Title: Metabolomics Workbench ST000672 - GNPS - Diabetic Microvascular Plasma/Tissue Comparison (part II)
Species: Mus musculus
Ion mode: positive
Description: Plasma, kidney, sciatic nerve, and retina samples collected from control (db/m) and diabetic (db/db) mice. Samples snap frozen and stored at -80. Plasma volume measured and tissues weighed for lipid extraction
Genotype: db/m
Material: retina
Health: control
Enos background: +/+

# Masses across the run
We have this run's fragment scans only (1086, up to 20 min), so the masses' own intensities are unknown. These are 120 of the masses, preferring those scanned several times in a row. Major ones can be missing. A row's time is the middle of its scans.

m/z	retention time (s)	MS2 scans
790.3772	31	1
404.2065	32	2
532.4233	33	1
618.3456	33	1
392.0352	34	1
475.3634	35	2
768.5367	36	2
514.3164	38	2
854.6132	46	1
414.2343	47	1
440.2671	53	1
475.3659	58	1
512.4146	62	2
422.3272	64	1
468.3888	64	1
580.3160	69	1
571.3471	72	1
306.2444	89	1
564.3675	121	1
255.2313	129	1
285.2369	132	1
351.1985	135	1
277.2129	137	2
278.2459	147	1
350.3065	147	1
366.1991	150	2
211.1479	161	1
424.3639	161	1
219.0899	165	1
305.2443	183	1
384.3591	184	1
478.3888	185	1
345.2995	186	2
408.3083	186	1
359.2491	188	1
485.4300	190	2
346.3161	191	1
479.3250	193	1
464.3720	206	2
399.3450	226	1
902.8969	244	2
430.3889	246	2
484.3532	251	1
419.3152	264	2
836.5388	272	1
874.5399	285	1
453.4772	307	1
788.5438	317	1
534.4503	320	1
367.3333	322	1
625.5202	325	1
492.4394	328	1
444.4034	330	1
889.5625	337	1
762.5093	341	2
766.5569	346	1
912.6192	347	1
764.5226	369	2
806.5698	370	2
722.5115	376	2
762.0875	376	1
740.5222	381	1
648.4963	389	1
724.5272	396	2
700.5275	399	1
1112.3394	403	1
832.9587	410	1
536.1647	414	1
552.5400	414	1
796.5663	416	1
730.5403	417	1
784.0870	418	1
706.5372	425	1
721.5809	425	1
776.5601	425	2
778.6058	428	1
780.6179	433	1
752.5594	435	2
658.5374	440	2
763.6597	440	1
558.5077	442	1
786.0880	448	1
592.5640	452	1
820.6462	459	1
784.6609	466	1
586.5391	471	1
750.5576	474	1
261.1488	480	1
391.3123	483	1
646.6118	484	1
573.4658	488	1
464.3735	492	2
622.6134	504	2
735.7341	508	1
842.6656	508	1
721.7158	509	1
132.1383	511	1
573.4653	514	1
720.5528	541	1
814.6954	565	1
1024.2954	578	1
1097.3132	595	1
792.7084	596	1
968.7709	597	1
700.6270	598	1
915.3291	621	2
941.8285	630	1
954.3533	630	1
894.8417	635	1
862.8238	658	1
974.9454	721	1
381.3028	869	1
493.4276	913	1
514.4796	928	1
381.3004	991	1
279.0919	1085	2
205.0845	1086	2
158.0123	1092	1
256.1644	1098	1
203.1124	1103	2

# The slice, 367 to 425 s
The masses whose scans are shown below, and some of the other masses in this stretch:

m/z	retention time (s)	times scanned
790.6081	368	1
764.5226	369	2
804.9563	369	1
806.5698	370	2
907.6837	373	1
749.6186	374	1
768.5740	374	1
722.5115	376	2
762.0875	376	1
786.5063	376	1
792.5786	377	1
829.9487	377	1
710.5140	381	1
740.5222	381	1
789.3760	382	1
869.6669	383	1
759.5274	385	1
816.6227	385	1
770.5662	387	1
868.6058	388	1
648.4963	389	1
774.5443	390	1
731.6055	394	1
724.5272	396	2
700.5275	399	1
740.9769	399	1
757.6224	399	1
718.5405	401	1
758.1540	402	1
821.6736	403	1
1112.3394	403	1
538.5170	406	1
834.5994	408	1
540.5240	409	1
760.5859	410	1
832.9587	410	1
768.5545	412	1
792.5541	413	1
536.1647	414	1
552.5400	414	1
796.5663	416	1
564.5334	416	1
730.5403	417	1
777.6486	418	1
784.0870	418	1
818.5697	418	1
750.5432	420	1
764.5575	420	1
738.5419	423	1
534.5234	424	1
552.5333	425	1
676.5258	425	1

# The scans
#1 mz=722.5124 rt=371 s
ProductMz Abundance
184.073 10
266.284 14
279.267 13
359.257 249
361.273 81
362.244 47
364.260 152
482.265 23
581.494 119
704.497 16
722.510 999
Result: C41H73NO7P+; most likely C41H72NO7P as [M+H]+. No structure assigned. Class: Glycerophospholipids.
Assigned peaks:
  722.510 C41H73NO7P+ (precursor)
  581.494 C39H65O3+
  482.265 C25H41NO6P+
  364.260 C18H39NO4P+
  362.244 C18H37NO4P+
  361.273 C23H37O3+
  359.257 C23H35O3+
  279.267 C19H35O+
  266.284 C18H36N+
  184.073 C5H15NO4P+

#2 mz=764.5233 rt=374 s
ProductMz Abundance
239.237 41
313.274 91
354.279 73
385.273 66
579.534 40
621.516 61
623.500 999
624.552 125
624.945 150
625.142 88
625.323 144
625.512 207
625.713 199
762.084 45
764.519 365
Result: [M+H]+ of PE 38:6, C43H74NO8P (rule-based lipid annotation). Only the total of carbons and double bonds is known.
Assigned peaks:
  764.519 C43H75NO8P+ (precursor)
  579.534 C37H71O4+
  313.274 C19H37O3+
  239.237 C16H31O+

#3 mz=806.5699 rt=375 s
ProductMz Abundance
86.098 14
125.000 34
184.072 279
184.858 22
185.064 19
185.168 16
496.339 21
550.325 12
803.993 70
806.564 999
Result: Fragments are those of a phosphatidylcholine. Mass fits PC 38:6, C46H80NO8P, as [M+H]+.
Assigned peaks:
  806.564 C46H81NO8P+ (precursor)
  184.072 C5H15NO4P+
  125.000 C2H6O4P+
  86.098 C5H12N+

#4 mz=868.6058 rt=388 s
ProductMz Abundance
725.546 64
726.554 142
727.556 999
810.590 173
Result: Tentative composition C48H87NO10P+. Class: Glycerophospholipids.
Assigned peaks:
  727.556 C45H75O7+
  725.546 C42H78O7P+

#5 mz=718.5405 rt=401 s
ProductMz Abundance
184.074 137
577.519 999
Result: Tentative composition C39H77NO8P+. Class: Glycerophospholipids.
Assigned peaks:
  577.519 C37H69O4+
  184.074 C5H15NO4P+

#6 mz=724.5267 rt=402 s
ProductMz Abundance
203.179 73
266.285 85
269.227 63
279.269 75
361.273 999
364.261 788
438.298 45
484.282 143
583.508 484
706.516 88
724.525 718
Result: Tentatively the lipid PE O-36:5 (C41H74NO7P, [M+H]+).
Assigned peaks:
  724.525 C41H75NO7P+ (precursor)
  706.516 C41H73NO6P+ loss of H2O
  583.508 C39H67O3+
  484.282 C25H43NO6P+
  438.298 C21H45NO6P+
  364.261 C18H39NO4P+
  361.273 C23H37O3+
  279.269 C19H35O+
  269.227 C20H29+
  266.285 C18H36N+
  203.179 C15H23+

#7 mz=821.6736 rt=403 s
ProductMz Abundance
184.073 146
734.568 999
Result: Ion formula C45H94N2O8P+; adduct and structure open. Class: Glycerophospholipids.
Assigned peaks:
  734.568 C40H81NO8P+ loss of C5H13N
  184.073 C5H15NO4P+

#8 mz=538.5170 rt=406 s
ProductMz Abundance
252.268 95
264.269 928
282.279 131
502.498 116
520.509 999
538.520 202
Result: Fragments are those of a ceramide. Mass fits Cer 18:1;O2/16:0, C34H67NO3, as [M+H]+.
Assigned peaks:
  538.520 C34H68NO3+ (precursor)
  520.509 C34H66NO2+ loss of H2O
  502.498 C34H64NO+ loss of 2 H2O
  282.279 C18H36NO+
  264.269 C18H34N+
  252.268 C17H34N+

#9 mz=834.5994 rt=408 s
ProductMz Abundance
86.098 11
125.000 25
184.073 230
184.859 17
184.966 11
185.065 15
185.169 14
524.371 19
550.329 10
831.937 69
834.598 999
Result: phosphatidylcholine; PC 40:6; C48H84NO8P; [M+H]+. Sum composition; the individual chains are not resolved.
Assigned peaks:
  834.598 C48H85NO8P+ (precursor)
  550.329 C30H49NO6P+
  184.073 C5H15NO4P+
  125.000 C2H6O4P+

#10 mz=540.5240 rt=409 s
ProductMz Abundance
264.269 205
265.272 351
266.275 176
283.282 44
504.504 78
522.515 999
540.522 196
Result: Tentative composition C34H68NO3+. The selected precursor is its M+2 isotope peak.

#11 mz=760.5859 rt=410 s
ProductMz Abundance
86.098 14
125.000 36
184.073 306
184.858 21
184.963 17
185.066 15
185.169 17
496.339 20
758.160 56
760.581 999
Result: PC 34:1, C42H82NO8P, [M+H]+; phosphatidylcholine by its class-specific fragments.
Assigned peaks:
  760.581 C42H83NO8P+ (precursor)
  496.339 C24H51NO7P+
  184.073 C5H15NO4P+
  125.000 C2H6O4P+

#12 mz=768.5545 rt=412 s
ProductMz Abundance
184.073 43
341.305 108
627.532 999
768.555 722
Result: Ion formula C43H79NO8P+; adduct and structure open. Class: Glycerophospholipids.
Assigned peaks:
  768.555 C43H79NO8P+ (precursor)
  627.532 C41H71O4+
  341.305 C21H41O3+
  184.073 C5H15NO4P+

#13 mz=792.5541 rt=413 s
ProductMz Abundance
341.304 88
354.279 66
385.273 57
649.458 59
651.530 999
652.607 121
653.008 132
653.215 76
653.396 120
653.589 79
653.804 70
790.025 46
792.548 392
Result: Fragments are those of a phosphatidylethanolamine. Mass fits PE 40:6, C45H78NO8P, as [M+H]+. Sum composition; the individual chains are not resolved.
Assigned peaks:
  792.548 C45H79NO8P+ (precursor)
  653.589 C44H77O3+
  652.607 C44H78NO2+
  649.458 C38H66O6P+
  341.304 C21H41O3+

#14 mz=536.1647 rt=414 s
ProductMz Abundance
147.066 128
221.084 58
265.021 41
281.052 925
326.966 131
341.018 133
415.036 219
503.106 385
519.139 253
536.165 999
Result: Reads as siloxane background ion.

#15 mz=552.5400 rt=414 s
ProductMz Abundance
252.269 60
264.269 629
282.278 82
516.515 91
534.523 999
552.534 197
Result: Probably Cer 35:1;O2, C35H69NO3, as [M+H]+.
Assigned peaks:
  552.534 C35H70NO3+ (precursor)
  534.523 C35H68NO2+ loss of H2O
  516.515 C35H66NO+ loss of 2 H2O
  282.278 C18H36NO+
  264.269 C18H34N+
  252.269 C17H34N+

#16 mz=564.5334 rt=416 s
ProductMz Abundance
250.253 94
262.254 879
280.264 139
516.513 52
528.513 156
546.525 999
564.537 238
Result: Tentatively the lipid Cer 36:2;O2 (C36H69NO3, [M+H]+).
Assigned peaks:
  564.537 C36H70NO3+ (precursor)
  546.525 C36H68NO2+ loss of H2O
  528.513 C36H66NO+ loss of 2 H2O
  516.513 C35H66NO+ loss of CH4O2
  280.264 C18H34NO+
  262.254 C18H32N+
  250.253 C17H32N+

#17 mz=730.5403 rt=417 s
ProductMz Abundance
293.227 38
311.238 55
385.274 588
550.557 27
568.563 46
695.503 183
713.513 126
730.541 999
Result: DG 22:6_22:6, C47H68O5, [M+NH4]+; diacylglycerol by its class-specific fragments.
Assigned peaks:
  730.541 C47H72NO5+ (precursor)
  713.513 C47H69O5+ loss of NH3
  695.503 C47H67O4+ loss of H2O + NH3
  385.274 C25H37O3+
  311.238 C22H31O+
  293.227 C22H29+

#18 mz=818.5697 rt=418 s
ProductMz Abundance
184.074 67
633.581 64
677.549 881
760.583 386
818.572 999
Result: Ion formula C47H81NO8P+; adduct and structure open.

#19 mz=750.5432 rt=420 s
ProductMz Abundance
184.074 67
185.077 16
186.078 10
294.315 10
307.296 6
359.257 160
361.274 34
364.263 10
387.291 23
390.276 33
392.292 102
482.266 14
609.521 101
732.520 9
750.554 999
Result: Ion formula C43H77NO7P+; adduct and structure open. Class: Glycerophospholipids.
Assigned peaks:
  482.266 C25H41NO6P+
  392.292 C20H43NO4P+
  390.276 C20H41NO4P+
  387.291 C25H39O3+
  361.274 C23H37O3+
  359.257 C23H35O3+
  294.315 C20H40N+
  184.074 C5H15NO4P+

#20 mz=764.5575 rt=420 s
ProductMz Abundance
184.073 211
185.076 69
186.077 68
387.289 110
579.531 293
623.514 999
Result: C44H79NO7P+; most likely C44H78NO7P as [M+H]+. No structure assigned. Class: Glycerophospholipids. This scan alone may not settle the call.
Assigned peaks:
  623.514 C38H72O4P+
  387.289 C25H39O3+
  184.073 C5H15NO4P+

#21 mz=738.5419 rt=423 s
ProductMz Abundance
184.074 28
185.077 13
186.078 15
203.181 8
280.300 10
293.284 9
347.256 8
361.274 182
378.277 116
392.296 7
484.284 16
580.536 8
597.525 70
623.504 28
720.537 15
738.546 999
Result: Ion formula C42H77NO7P+; adduct and structure open. Class: Glycerophospholipids.
Assigned peaks:
  738.546 C42H77NO7P+ (precursor)
  720.537 C42H75NO6P+ loss of H2O
  597.525 C40H69O3+
  484.284 C25H43NO6P+
  392.296 C27H38NO+
  378.277 C19H41NO4P+
  361.274 C23H37O3+
  347.256 C22H35O3+
  293.284 C20H37O+
  280.300 C19H38N+
  203.181 C15H23+
  186.078 C8H12NO4+
  184.074 C5H15NO4P+

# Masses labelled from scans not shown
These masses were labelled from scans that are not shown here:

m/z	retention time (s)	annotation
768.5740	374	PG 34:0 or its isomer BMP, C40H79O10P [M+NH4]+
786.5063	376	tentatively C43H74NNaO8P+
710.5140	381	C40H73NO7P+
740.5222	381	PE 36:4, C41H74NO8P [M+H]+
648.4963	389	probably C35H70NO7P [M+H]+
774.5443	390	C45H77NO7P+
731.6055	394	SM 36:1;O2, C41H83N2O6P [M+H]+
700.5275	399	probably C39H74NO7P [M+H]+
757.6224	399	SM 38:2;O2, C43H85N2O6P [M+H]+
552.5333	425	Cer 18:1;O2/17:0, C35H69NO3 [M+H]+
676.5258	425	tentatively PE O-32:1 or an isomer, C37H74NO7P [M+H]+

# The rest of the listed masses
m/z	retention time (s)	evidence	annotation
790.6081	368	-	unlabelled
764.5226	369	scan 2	PE 38:6, C43H74NO8P [M+H]+
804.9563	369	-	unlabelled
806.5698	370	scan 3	PC 38:6, C46H80NO8P [M+H]+
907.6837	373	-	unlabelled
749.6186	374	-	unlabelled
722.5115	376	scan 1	probably C41H72NO7P [M+H]+
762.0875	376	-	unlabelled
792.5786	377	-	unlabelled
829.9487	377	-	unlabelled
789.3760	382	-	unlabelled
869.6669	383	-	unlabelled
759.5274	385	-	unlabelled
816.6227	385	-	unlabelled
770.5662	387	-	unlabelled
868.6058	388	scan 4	tentatively C48H87NO10P+
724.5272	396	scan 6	tentatively PE O-36:5, C41H74NO7P [M+H]+
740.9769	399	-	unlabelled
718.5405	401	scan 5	tentatively C39H77NO8P+
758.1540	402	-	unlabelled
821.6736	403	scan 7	C45H94N2O8P+
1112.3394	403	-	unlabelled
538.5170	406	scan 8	Cer 18:1;O2/16:0, C34H67NO3 [M+H]+
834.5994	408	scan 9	PC 40:6, C48H84NO8P [M+H]+
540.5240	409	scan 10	perhaps an isotope peak of C34H68NO3+
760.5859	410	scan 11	PC 34:1, C42H82NO8P [M+H]+
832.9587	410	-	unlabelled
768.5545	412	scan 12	C43H79NO8P+
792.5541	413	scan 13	PE 40:6, C45H78NO8P [M+H]+
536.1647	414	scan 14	probably a siloxane background ion
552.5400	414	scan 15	likely Cer 35:1;O2, C35H69NO3 [M+H]+
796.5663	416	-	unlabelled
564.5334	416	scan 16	tentatively Cer 36:2;O2, C36H69NO3 [M+H]+
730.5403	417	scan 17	DG 22:6_22:6, C47H68O5 [M+NH4]+
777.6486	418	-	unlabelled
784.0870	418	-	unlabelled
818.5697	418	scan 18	probably C47H81NO8P+
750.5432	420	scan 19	C43H77NO7P+
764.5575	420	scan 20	probably C44H78NO7P [M+H]+
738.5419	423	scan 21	C42H77NO7P+
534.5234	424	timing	probably [M+H-H2O]+ of the molecule that gives 552.5333 (Cer 18:1;O2/17:0)

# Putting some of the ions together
- At 425 s, 2 masses probably come from one molecule, Cer 18:1;O2/17:0 (C35H69NO3): 552.5333 [M+H]+ and 534.5234 [M+H-H2O]+.